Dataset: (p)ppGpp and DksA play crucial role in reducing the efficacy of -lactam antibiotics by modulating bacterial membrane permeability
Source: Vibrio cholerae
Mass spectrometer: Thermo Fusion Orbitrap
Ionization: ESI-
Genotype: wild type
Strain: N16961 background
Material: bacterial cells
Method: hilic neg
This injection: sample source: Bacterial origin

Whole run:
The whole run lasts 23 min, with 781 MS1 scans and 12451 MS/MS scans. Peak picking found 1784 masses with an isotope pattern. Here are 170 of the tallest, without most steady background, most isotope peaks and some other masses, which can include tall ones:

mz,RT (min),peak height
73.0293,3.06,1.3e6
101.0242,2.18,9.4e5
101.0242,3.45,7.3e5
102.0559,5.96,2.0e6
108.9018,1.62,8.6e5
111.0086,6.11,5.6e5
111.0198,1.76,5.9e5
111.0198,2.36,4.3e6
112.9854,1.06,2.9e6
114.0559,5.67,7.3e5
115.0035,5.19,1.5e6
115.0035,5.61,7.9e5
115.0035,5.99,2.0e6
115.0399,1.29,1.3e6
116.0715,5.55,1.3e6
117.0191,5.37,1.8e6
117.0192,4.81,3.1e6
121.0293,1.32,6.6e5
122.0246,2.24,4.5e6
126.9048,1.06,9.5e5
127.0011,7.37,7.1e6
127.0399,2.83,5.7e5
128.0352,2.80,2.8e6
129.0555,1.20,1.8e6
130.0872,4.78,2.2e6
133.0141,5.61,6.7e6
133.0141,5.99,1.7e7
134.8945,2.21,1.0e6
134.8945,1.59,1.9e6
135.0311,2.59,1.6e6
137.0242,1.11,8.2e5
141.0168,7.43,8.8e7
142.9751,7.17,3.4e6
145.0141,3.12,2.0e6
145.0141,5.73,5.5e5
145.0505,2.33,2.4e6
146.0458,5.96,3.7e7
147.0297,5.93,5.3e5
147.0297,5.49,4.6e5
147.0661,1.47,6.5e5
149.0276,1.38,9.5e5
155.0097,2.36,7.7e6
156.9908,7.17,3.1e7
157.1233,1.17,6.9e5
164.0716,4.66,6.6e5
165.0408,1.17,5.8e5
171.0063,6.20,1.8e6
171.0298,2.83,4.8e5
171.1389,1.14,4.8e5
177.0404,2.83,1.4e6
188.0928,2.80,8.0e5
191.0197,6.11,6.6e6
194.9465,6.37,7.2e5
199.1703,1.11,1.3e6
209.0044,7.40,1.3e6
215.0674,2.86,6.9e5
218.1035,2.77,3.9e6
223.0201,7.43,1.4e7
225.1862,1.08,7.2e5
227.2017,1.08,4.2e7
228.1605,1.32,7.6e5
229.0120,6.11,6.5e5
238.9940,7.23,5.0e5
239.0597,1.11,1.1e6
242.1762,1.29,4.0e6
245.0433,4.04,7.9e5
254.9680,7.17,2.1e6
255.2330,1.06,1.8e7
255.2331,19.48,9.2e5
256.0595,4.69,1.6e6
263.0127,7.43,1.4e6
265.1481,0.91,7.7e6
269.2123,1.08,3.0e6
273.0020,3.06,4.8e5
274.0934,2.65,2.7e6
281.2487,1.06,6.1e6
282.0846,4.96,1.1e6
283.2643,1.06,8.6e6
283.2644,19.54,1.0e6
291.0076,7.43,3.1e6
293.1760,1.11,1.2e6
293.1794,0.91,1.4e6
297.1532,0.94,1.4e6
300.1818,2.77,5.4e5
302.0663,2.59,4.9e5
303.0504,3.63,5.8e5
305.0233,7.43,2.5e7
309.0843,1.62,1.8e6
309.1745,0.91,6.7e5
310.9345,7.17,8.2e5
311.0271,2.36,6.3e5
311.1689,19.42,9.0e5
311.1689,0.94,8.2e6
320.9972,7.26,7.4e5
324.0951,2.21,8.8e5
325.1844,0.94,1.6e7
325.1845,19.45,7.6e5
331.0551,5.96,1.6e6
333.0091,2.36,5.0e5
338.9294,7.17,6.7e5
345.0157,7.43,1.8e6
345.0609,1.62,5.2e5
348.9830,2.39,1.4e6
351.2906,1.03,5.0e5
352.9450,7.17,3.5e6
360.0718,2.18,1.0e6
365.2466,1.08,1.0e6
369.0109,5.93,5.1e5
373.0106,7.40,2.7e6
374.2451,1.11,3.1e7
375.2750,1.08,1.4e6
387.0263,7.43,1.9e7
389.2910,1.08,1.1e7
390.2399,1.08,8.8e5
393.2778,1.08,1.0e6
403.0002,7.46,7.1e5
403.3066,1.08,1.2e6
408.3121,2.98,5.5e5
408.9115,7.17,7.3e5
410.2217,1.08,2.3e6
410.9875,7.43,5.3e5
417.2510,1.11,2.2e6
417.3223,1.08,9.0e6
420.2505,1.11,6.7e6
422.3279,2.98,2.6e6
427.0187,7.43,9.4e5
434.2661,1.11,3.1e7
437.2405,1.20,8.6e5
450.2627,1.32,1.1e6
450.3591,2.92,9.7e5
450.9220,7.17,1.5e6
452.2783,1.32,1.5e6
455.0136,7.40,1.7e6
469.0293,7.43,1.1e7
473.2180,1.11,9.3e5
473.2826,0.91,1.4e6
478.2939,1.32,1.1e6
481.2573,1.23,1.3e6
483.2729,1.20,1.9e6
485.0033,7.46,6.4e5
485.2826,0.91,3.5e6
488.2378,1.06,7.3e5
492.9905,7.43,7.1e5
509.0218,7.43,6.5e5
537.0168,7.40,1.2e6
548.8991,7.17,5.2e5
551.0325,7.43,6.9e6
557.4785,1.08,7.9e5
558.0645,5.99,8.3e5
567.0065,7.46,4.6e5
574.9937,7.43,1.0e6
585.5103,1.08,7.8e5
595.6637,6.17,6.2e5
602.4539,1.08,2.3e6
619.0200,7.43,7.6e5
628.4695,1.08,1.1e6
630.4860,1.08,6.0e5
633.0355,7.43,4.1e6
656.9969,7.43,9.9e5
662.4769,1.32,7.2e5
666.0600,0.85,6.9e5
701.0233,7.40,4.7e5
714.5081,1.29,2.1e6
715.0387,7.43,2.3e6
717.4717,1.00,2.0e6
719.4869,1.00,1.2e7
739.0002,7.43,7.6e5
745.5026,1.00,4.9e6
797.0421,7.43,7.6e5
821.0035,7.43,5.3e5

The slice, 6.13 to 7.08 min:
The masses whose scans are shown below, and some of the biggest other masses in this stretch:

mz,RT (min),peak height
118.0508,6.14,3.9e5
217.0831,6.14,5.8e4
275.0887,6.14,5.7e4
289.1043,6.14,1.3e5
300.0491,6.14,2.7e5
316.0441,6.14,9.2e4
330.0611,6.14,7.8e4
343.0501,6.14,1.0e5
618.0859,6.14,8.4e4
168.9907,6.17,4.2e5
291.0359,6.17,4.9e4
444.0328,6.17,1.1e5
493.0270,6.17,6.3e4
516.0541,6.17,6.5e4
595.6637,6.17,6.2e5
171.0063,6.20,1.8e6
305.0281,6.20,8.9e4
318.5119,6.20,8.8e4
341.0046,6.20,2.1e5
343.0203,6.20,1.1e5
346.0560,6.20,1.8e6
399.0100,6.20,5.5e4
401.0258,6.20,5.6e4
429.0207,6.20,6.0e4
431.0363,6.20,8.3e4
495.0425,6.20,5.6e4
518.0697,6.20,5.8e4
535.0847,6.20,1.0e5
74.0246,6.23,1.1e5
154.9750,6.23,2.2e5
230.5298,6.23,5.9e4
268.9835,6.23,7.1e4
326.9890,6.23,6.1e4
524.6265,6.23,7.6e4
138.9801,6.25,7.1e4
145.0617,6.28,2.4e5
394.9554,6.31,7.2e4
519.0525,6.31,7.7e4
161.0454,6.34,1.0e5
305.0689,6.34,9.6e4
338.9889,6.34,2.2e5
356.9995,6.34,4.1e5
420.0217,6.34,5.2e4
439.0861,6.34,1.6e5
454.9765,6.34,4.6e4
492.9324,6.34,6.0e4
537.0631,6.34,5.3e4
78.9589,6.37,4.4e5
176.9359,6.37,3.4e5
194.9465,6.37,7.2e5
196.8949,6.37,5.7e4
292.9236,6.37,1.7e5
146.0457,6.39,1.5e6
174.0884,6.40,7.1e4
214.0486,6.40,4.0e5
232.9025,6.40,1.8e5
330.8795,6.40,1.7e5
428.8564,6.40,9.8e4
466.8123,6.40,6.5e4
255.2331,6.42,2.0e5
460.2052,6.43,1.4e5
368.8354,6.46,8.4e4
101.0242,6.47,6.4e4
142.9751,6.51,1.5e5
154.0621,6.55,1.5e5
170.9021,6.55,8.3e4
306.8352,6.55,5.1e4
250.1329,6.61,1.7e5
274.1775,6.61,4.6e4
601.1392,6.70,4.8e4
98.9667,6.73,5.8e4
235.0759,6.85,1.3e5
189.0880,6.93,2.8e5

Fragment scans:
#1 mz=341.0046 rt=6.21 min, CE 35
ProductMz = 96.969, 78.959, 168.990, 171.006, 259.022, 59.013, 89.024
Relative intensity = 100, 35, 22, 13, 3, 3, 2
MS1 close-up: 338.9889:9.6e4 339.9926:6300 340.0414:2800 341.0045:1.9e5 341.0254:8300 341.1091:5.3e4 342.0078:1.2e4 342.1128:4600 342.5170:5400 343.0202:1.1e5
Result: Likely formula C6H16O12P2 ([M-H]-, ion C6H15O12P2-).
Annotated peaks: 171.006 = C3H8O6P-; 168.990 = C3H6O6P-; 96.969 = H2O4P-; 78.959 = O3P-
Possible structures for C6H16O12P2 [M-H]- (probability): 1,6-di-o-phosphono-mannitol, O=P(O)(O)OCC(O)C(O)C(O)C(O)COP(=O)(O)O: 0.14; O=P(O)(O)OCC(O)C(O)C(O)C(O)C(O)P(=O)(O)O (in silico): 0.07; O=P(O)(O)OCC(O)C(O)C(O)(CO)COP(=O)(O)O (in silico): 0.03; none of these: 0.76

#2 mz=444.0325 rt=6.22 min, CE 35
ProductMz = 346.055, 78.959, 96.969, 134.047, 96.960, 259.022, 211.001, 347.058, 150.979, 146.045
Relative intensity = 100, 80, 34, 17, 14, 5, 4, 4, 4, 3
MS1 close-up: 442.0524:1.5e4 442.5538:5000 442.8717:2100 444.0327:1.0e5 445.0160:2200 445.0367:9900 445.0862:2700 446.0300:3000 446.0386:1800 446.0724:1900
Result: Tentative composition C10H16N5O11P2-.
Annotated peaks: 346.055 = C10H13N5O7P-; 134.047 = C5H4N5-; 96.969 = H2O4P-; 78.959 = O3P-

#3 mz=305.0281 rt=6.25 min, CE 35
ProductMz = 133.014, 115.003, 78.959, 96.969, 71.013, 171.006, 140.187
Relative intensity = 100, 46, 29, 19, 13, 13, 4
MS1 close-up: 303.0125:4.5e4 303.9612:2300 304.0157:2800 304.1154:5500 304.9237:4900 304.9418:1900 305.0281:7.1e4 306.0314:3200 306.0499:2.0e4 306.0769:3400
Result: Tentative composition C7H14O11P-.
Annotated peaks: 171.006 = C3H8O6P-; 133.014 = C4H5O5-; 115.003 = C4H3O4-; 96.969 = H2O4P-; 78.959 = O3P-; 71.013 = C3H3O2-

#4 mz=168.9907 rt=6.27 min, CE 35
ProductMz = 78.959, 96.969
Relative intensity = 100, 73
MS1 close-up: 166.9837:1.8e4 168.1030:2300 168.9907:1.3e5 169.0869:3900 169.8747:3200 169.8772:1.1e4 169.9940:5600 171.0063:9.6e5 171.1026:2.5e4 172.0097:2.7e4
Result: The ion is C3H6O6P-.
Annotated peaks: 96.969 = H2O4P-; 78.959 = O3P-

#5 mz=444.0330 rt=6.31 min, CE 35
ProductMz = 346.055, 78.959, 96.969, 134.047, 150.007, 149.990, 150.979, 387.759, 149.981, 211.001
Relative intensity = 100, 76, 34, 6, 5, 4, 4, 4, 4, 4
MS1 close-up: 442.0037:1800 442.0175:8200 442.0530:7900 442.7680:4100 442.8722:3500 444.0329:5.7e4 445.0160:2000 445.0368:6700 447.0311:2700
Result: Tentative composition C10H16N5O11P2-.
Annotated peaks: 346.055 = C10H13N5O7P-; 150.979 = C3H4O5P-; 134.047 = C5H4N5-; 96.969 = H2O4P-; 78.959 = O3P-

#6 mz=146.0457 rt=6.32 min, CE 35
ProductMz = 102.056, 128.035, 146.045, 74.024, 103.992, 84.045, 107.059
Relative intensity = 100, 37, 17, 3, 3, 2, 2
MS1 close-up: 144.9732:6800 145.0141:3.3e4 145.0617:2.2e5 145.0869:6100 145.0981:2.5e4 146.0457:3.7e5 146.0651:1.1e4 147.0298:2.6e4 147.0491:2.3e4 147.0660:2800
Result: Best structure, with high confidence: glutamic acid, NC(CCC(=O)O)C(=O)O (C5H9NO4, [M-H]-).
Annotated peaks: 146.045 = precursor; 128.035 = C5H6NO3-; 102.056 = C4H8NO2-
Possible structures for C5H9NO4 [M-H]- (probability): glutamic acid, NC(CCC(=O)O)C(=O)O: 0.96; none of these: 0.04

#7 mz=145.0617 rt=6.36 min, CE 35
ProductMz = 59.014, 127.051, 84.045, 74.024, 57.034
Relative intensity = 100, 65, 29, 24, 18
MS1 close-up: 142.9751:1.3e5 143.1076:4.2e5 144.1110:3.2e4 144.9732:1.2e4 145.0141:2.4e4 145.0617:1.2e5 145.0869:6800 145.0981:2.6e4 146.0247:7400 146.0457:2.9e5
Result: Likely formula C5H10N2O3 ([M-H]-, ion C5H9N2O3-).
Annotated peaks: 127.051 = C5H7N2O2-; 84.045 = C4H6NO-; 74.024 = C2H4NO2-; 59.014 = C2H3O2-; 57.034 = C3H5O-

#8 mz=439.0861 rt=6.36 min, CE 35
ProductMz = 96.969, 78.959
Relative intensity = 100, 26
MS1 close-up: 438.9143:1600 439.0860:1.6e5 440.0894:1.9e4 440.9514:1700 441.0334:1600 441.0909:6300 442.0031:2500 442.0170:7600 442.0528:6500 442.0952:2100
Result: The ion is C12H24O15P-.
Annotated peaks: 96.969 = H2O4P-; 78.959 = O3P-

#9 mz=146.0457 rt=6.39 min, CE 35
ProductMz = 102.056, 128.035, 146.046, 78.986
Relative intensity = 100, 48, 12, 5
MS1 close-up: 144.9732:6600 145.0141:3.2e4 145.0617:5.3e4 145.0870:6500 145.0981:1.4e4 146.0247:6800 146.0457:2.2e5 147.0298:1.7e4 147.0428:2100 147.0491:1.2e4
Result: Likely formula C5H9NO4 ([M-H]-, ion C5H8NO4-).
Annotated peaks: 146.046 = precursor; 128.035 = C5H6NO3-; 102.056 = C4H8NO2-
Possible structures for C5H9NO4 [M-H]- (probability): glutamic acid, NC(CCC(=O)O)C(=O)O: 0.21; threo-beta-Methylaspartic acid, CC(C(=O)O)C(N)C(=O)O: 0.04; none of these: 0.75

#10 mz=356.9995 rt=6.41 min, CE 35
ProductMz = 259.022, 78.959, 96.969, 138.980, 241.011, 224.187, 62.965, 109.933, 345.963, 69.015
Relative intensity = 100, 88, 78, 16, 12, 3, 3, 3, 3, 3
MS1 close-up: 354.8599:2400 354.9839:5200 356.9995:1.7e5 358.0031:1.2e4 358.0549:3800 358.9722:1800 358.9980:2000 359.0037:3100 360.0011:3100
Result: The ion is C6H15O13P2-.
Annotated peaks: 259.022 = C6H12O9P-; 138.980 = C2H4O5P-; 96.969 = H2O4P-; 78.959 = O3P-

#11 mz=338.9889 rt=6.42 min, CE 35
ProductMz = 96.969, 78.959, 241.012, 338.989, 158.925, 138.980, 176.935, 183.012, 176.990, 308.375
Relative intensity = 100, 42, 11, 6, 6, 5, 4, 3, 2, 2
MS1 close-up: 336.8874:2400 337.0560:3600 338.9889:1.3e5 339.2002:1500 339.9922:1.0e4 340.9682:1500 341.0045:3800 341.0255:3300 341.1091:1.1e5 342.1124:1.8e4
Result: Likely formula C6H14O12P2 ([M-H]-, ion C6H13O12P2-).
Annotated peaks: 338.989 = precursor; 241.012 = C6H10O8P-; 138.980 = C2H4O5P-; 96.969 = H2O4P-; 78.959 = O3P-

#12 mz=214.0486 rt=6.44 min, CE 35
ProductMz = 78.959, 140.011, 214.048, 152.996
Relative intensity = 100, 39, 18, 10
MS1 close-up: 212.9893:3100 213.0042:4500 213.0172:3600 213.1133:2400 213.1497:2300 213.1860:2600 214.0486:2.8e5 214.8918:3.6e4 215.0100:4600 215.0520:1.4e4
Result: The ion is C5H13NO6P-.
Annotated peaks: 214.048 = precursor; 152.996 = C3H6O5P-; 140.011 = C2H7NO4P-; 78.959 = O3P-

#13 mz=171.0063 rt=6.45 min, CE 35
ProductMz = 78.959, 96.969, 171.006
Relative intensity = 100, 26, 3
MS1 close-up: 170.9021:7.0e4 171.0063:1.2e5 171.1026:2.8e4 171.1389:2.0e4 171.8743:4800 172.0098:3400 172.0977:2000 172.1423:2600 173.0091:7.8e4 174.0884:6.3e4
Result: The ion is C3H8O6P-.
Annotated peaks: 171.006 = precursor; 96.969 = H2O4P-; 78.959 = O3P-

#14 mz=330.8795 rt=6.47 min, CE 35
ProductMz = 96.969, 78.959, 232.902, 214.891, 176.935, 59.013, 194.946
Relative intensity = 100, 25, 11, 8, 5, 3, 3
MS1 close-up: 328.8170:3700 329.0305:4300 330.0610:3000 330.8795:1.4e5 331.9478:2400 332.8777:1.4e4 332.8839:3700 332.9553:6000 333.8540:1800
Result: Likely inorganic or metal-containing ion.

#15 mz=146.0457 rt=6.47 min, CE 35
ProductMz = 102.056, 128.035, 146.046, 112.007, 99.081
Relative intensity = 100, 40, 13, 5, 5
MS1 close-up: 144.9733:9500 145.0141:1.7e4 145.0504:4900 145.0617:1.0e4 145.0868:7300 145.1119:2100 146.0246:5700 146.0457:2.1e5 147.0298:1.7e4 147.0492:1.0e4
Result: [M-H]- of C5H9NO4; a weak lead is glutamic acid, NC(CCC(=O)O)C(=O)O or something close to it. Likely class: Carboxylic acids and derivatives.
Annotated peaks: 146.046 = precursor; 128.035 = C5H6NO3-; 102.056 = C4H8NO2-
Possible structures for C5H9NO4 [M-H]- (probability): glutamic acid, NC(CCC(=O)O)C(=O)O: 0.32; 3-Aminopentanedioic acid, NC(CC(=O)O)CC(=O)O: 0.03; none of these: 0.65

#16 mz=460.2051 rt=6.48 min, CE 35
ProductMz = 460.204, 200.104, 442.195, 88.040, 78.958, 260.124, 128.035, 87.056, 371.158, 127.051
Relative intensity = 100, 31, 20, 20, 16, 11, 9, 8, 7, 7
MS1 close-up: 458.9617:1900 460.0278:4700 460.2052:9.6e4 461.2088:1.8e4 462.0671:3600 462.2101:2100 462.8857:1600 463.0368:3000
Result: Likely formula C18H31N5O9 ([M-H]-, ion C18H30N5O9-). Likely class: Carboxylic acids and derivatives. A better scan would help confirm this.
Annotated peaks: 460.204 = precursor; 260.124 = C10H18N3O5-; 200.104 = C8H14N3O3-; 128.035 = C5H6NO3-; 127.051 = C5H7N2O2-; 88.040 = C3H6NO2-; 87.056 = C3H7N2O-
Possible structures for C18H31N5O9 [M-H]- (probability): Ala-gamma-Glu-meso-Dap-Ala, CC(N)C(=O)NC(CCC(=O)NC(CCCC(N)C(=O)O)C(=O)NC(C)C(=O)O)C(=O)O: 0.30; none of these: 0.70

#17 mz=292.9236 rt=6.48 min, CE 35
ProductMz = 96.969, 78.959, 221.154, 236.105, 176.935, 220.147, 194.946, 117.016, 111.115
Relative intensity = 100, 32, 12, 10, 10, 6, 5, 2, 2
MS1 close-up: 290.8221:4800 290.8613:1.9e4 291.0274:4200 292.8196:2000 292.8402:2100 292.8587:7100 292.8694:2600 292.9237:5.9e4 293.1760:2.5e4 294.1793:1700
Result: Likely inorganic or metal-containing ion. A better scan would help confirm this.

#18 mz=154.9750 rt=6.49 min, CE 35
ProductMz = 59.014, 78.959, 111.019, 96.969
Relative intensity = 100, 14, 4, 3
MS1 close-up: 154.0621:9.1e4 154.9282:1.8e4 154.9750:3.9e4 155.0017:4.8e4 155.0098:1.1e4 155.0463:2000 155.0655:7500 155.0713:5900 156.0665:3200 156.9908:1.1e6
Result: [M-H]- of C2H5O6P; best candidate, uncertain: 2-Phosphoglycolic Acid, O=C(O)COP(=O)(O)O. The spectrum may be mixed.
Annotated peaks: 78.959 = O3P-; 59.014 = C2H3O2-
Possible structures for C2H5O6P [M-H]- (probability): 2-Phosphoglycolic Acid, O=C(O)COP(=O)(O)O: 0.69; none of these: 0.31

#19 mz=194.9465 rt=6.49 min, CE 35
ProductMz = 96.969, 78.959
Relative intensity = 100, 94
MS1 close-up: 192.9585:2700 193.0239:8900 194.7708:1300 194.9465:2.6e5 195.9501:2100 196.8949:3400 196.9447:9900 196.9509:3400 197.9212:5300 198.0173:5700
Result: Likely inorganic or metal-containing ion.

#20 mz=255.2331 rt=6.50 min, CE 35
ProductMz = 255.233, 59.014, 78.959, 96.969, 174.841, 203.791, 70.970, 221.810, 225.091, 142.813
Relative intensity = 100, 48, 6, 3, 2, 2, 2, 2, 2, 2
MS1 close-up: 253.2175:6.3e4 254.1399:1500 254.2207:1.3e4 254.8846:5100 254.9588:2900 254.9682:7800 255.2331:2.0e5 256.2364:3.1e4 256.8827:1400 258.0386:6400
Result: Likely formula C16H32O2 ([M-H]-, ion C16H31O2-). A better scan would help confirm this.
Annotated peaks: 255.233 = precursor; 59.014 = C2H3O2-

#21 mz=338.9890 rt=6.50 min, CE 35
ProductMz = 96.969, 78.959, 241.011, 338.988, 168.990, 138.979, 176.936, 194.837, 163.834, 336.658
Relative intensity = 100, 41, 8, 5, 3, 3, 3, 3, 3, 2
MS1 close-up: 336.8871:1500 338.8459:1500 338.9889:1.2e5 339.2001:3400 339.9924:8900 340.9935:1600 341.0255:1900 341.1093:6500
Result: Likely formula C6H14O12P2 ([M-H]-, ion C6H13O12P2-).
Annotated peaks: 338.988 = precursor; 241.011 = C6H10O8P-; 96.969 = H2O4P-; 78.959 = O3P-

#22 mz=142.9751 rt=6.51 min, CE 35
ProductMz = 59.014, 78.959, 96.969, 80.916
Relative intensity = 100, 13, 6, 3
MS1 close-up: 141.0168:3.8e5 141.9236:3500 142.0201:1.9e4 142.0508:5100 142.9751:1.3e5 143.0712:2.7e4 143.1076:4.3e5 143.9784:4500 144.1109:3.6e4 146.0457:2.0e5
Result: No formula scored well. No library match. The spectrum may be mixed.

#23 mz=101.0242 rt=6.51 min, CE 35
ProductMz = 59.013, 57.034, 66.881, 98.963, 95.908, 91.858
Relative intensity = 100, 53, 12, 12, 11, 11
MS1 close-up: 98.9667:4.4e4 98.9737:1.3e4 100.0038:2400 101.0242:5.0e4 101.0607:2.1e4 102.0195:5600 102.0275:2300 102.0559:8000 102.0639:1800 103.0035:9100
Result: Tentative composition C4H5O3-.
Annotated peaks: 59.013 = C2H3O2-; 57.034 = C3H5O-

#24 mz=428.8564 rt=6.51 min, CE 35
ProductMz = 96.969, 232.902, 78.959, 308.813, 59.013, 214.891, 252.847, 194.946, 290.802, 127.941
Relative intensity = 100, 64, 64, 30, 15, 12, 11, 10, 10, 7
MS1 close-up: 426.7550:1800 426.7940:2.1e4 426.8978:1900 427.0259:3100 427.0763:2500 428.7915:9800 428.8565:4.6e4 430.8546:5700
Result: Likely inorganic or metal-containing ion.

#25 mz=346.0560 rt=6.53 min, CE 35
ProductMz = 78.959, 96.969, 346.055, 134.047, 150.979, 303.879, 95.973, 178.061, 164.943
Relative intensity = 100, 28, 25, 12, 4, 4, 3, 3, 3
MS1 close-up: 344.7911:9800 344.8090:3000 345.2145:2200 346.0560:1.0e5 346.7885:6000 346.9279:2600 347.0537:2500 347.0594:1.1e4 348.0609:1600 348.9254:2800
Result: Likely adenosine 5'-monophosphate, Nc1ncnc2c1ncn2C1OC(COP(=O)(O)O)C(O)C1O (C10H14N5O7P, [M-H]-).
Annotated peaks: 346.055 = precursor; 150.979 = C3H4O5P-; 134.047 = C5H4N5- deprotonated adenine; 96.969 = H2O4P- dihydrogen phosphate; 78.959 = O3P- metaphosphate
Possible structures for C10H14N5O7P [M-H]- (probability): adenosine 5'-monophosphate, Nc1ncnc2c1ncn2C1OC(COP(=O)(O)O)C(O)C1O: 0.85; none of these: 0.15

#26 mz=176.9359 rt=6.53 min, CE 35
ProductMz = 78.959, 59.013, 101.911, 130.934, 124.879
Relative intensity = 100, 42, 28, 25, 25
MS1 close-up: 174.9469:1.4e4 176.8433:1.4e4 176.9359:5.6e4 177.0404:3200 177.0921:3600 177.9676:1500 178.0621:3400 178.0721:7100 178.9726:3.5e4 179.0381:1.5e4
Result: Likely inorganic or metal-containing ion.

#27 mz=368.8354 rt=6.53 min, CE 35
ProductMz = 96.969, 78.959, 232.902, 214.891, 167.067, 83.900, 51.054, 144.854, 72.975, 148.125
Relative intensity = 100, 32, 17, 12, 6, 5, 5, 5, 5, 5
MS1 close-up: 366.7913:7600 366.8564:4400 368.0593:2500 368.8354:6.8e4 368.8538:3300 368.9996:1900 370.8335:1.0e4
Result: Likely inorganic or metal-containing ion.

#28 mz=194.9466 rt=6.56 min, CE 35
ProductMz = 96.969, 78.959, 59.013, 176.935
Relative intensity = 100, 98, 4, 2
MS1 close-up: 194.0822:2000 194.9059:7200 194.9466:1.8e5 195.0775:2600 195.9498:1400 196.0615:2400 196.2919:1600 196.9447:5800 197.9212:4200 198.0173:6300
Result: Reads as salt cluster ion (C2H5O6PK-).

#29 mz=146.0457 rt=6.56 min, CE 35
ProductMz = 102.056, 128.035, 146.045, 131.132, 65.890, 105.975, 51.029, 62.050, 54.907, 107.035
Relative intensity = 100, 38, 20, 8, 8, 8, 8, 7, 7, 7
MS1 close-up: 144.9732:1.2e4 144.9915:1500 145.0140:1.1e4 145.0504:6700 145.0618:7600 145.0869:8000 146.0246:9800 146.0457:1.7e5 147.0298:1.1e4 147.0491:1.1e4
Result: [M-H]- of C5H9NO4; best candidate, uncertain: glutamic acid, NC(CCC(=O)O)C(=O)O.
Annotated peaks: 146.045 = precursor; 128.035 = C5H6NO3-; 107.035 = C3H7O4-; 102.056 = C4H8NO2-
Possible structures for C5H9NO4 [M-H]- (probability): glutamic acid, NC(CCC(=O)O)C(=O)O: 0.56; none of these: 0.44

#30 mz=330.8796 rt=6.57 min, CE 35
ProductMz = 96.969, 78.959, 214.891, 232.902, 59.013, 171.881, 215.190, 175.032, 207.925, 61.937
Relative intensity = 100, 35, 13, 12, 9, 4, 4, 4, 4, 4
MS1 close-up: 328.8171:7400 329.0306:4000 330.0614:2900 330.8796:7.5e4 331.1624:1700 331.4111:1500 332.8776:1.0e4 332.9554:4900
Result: Likely inorganic or metal-containing ion.

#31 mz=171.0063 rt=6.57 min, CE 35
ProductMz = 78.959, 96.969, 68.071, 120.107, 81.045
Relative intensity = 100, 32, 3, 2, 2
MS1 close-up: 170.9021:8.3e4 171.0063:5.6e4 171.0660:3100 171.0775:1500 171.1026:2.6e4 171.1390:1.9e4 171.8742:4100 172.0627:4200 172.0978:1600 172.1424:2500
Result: Tentative composition C3H8O6P-. The spectrum may be mixed.
Annotated peaks: 96.969 = H2O4P-; 78.959 = O3P-

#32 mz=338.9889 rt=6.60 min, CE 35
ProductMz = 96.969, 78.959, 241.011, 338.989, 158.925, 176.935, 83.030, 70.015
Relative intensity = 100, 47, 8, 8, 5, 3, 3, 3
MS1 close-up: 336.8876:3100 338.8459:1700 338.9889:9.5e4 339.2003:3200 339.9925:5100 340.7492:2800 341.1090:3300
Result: Likely formula C6H14O12P2 ([M-H]-, ion C6H13O12P2-).
Annotated peaks: 338.989 = precursor; 241.011 = C6H10O8P-; 96.969 = H2O4P-; 78.959 = O3P-

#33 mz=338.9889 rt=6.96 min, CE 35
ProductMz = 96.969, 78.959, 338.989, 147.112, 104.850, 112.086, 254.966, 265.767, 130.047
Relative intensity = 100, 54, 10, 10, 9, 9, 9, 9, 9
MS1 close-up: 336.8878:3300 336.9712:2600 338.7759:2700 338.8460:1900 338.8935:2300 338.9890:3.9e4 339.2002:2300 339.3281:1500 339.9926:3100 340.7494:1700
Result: Likely formula C6H14O12P2 ([M-H]-, ion C6H13O12P2-).
Annotated peaks: 338.989 = precursor; 254.966 = C2H9O10P2-; 96.969 = H2O4P-; 78.959 = O3P-

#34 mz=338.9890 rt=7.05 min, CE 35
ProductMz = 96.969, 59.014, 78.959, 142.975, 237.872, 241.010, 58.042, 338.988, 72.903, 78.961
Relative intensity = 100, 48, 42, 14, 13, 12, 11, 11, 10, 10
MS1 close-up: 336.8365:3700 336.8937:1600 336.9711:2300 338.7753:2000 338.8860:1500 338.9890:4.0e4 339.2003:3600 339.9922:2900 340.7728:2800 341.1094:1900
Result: Likely formula C6H14O12P2 ([M-H]-, ion C6H13O12P2-). Likely class: Organooxygen compounds.
Annotated peaks: 338.988 = precursor; 241.010 = C6H10O8P-; 142.975 = CH4O6P-; 96.969 = H2O4P-; 78.959 = O3P-; 59.014 = C2H3O2-
Possible structures for C6H14O12P2 [M-H]- (probability): 1,6-di-O-phosphono-fructose, O=C(COP(=O)(O)O)C(O)C(O)C(O)COP(=O)(O)O: 0.18; Fructose 2,6-bisphosphate, O=P(O)(O)OCC1OC(CO)(OP(=O)(O)O)C(O)C1O: 0.10; Fosfructose, O=P(O)(O)OCC1OC(O)(COP(=O)(O)O)C(O)C1O: 0.09; Glucose-1,6-diphosphate, O=P(O)(O)OCC1OC(OP(=O)(O)O)C(O)C(O)C1O: 0.09; O=C(C(CO)OP(=O)(O)O)C(O)C(O)COP(=O)(O)O: 0.06; none of these: 0.48

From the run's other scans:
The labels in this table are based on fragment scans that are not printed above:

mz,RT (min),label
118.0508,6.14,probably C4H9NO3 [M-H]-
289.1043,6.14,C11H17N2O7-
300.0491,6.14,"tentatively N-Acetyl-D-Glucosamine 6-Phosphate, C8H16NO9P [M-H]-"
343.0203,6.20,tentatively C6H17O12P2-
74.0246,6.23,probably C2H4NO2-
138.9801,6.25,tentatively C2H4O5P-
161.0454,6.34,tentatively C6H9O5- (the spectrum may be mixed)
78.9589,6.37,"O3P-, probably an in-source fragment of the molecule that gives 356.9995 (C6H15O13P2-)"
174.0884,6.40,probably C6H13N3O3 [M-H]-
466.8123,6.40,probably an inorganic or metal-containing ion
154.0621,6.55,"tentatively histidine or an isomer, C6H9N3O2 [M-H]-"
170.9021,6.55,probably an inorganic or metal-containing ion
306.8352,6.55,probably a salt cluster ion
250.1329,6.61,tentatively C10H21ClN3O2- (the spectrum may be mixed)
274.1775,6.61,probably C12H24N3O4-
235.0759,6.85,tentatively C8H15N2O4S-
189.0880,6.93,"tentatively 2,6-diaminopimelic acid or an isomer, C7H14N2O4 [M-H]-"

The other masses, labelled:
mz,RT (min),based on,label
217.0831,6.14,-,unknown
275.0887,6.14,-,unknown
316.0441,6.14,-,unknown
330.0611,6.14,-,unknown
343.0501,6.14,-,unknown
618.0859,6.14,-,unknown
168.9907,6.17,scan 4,C3H6O6P-
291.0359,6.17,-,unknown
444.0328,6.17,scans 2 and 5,tentatively C10H16N5O11P2-
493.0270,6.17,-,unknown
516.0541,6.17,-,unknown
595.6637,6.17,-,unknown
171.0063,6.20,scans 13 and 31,C3H8O6P-
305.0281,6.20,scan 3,tentatively C7H14O11P-
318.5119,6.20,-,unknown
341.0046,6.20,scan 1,probably C6H16O12P2 [M-H]-
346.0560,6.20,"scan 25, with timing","likely adenosine 5'-monophosphate, C10H14N5O7P [M-H]-, though it may just be [M+HCOO]- of the molecule that gives 300.0491 (tentatively N-Acetyl-D-Glucosamine 6-Phosphate)"
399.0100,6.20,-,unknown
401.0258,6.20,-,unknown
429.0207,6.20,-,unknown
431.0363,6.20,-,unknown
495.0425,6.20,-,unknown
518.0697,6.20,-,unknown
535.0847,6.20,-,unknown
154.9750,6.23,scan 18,"tentatively 2-Phosphoglycolic Acid, C2H5O6P [M-H]- (the spectrum may be mixed)"
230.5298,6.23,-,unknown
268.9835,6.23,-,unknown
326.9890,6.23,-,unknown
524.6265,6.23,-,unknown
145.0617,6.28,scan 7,probably C5H10N2O3 [M-H]-
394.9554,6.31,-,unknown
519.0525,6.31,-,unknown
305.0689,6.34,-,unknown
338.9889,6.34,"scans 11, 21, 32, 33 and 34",probably C6H14O12P2 [M-H]-
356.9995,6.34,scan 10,C6H15O13P2-
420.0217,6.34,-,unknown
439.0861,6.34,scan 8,C12H24O15P-
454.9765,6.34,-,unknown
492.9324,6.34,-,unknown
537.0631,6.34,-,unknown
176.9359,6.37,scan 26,probably an inorganic or metal-containing ion
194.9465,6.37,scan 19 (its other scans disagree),probably an inorganic or metal-containing ion
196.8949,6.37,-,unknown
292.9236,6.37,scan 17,probably an inorganic or metal-containing ion
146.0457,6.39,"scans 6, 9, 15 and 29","glutamic acid, C5H9NO4 [M-H]-"
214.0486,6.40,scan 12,C5H13NO6P-
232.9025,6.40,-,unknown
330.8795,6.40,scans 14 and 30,probably an inorganic or metal-containing ion
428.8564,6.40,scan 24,probably an inorganic or metal-containing ion
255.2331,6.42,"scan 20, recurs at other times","probably C16H32O2 [M-H]- (perhaps background, or a peak's tail)"
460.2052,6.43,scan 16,probably C18H31N5O9 [M-H]-
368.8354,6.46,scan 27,probably an inorganic or metal-containing ion
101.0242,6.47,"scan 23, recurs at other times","tentatively C4H5O3- (perhaps background, or a peak's tail)"
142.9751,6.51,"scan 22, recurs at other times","unknown (perhaps background, or a peak's tail)"
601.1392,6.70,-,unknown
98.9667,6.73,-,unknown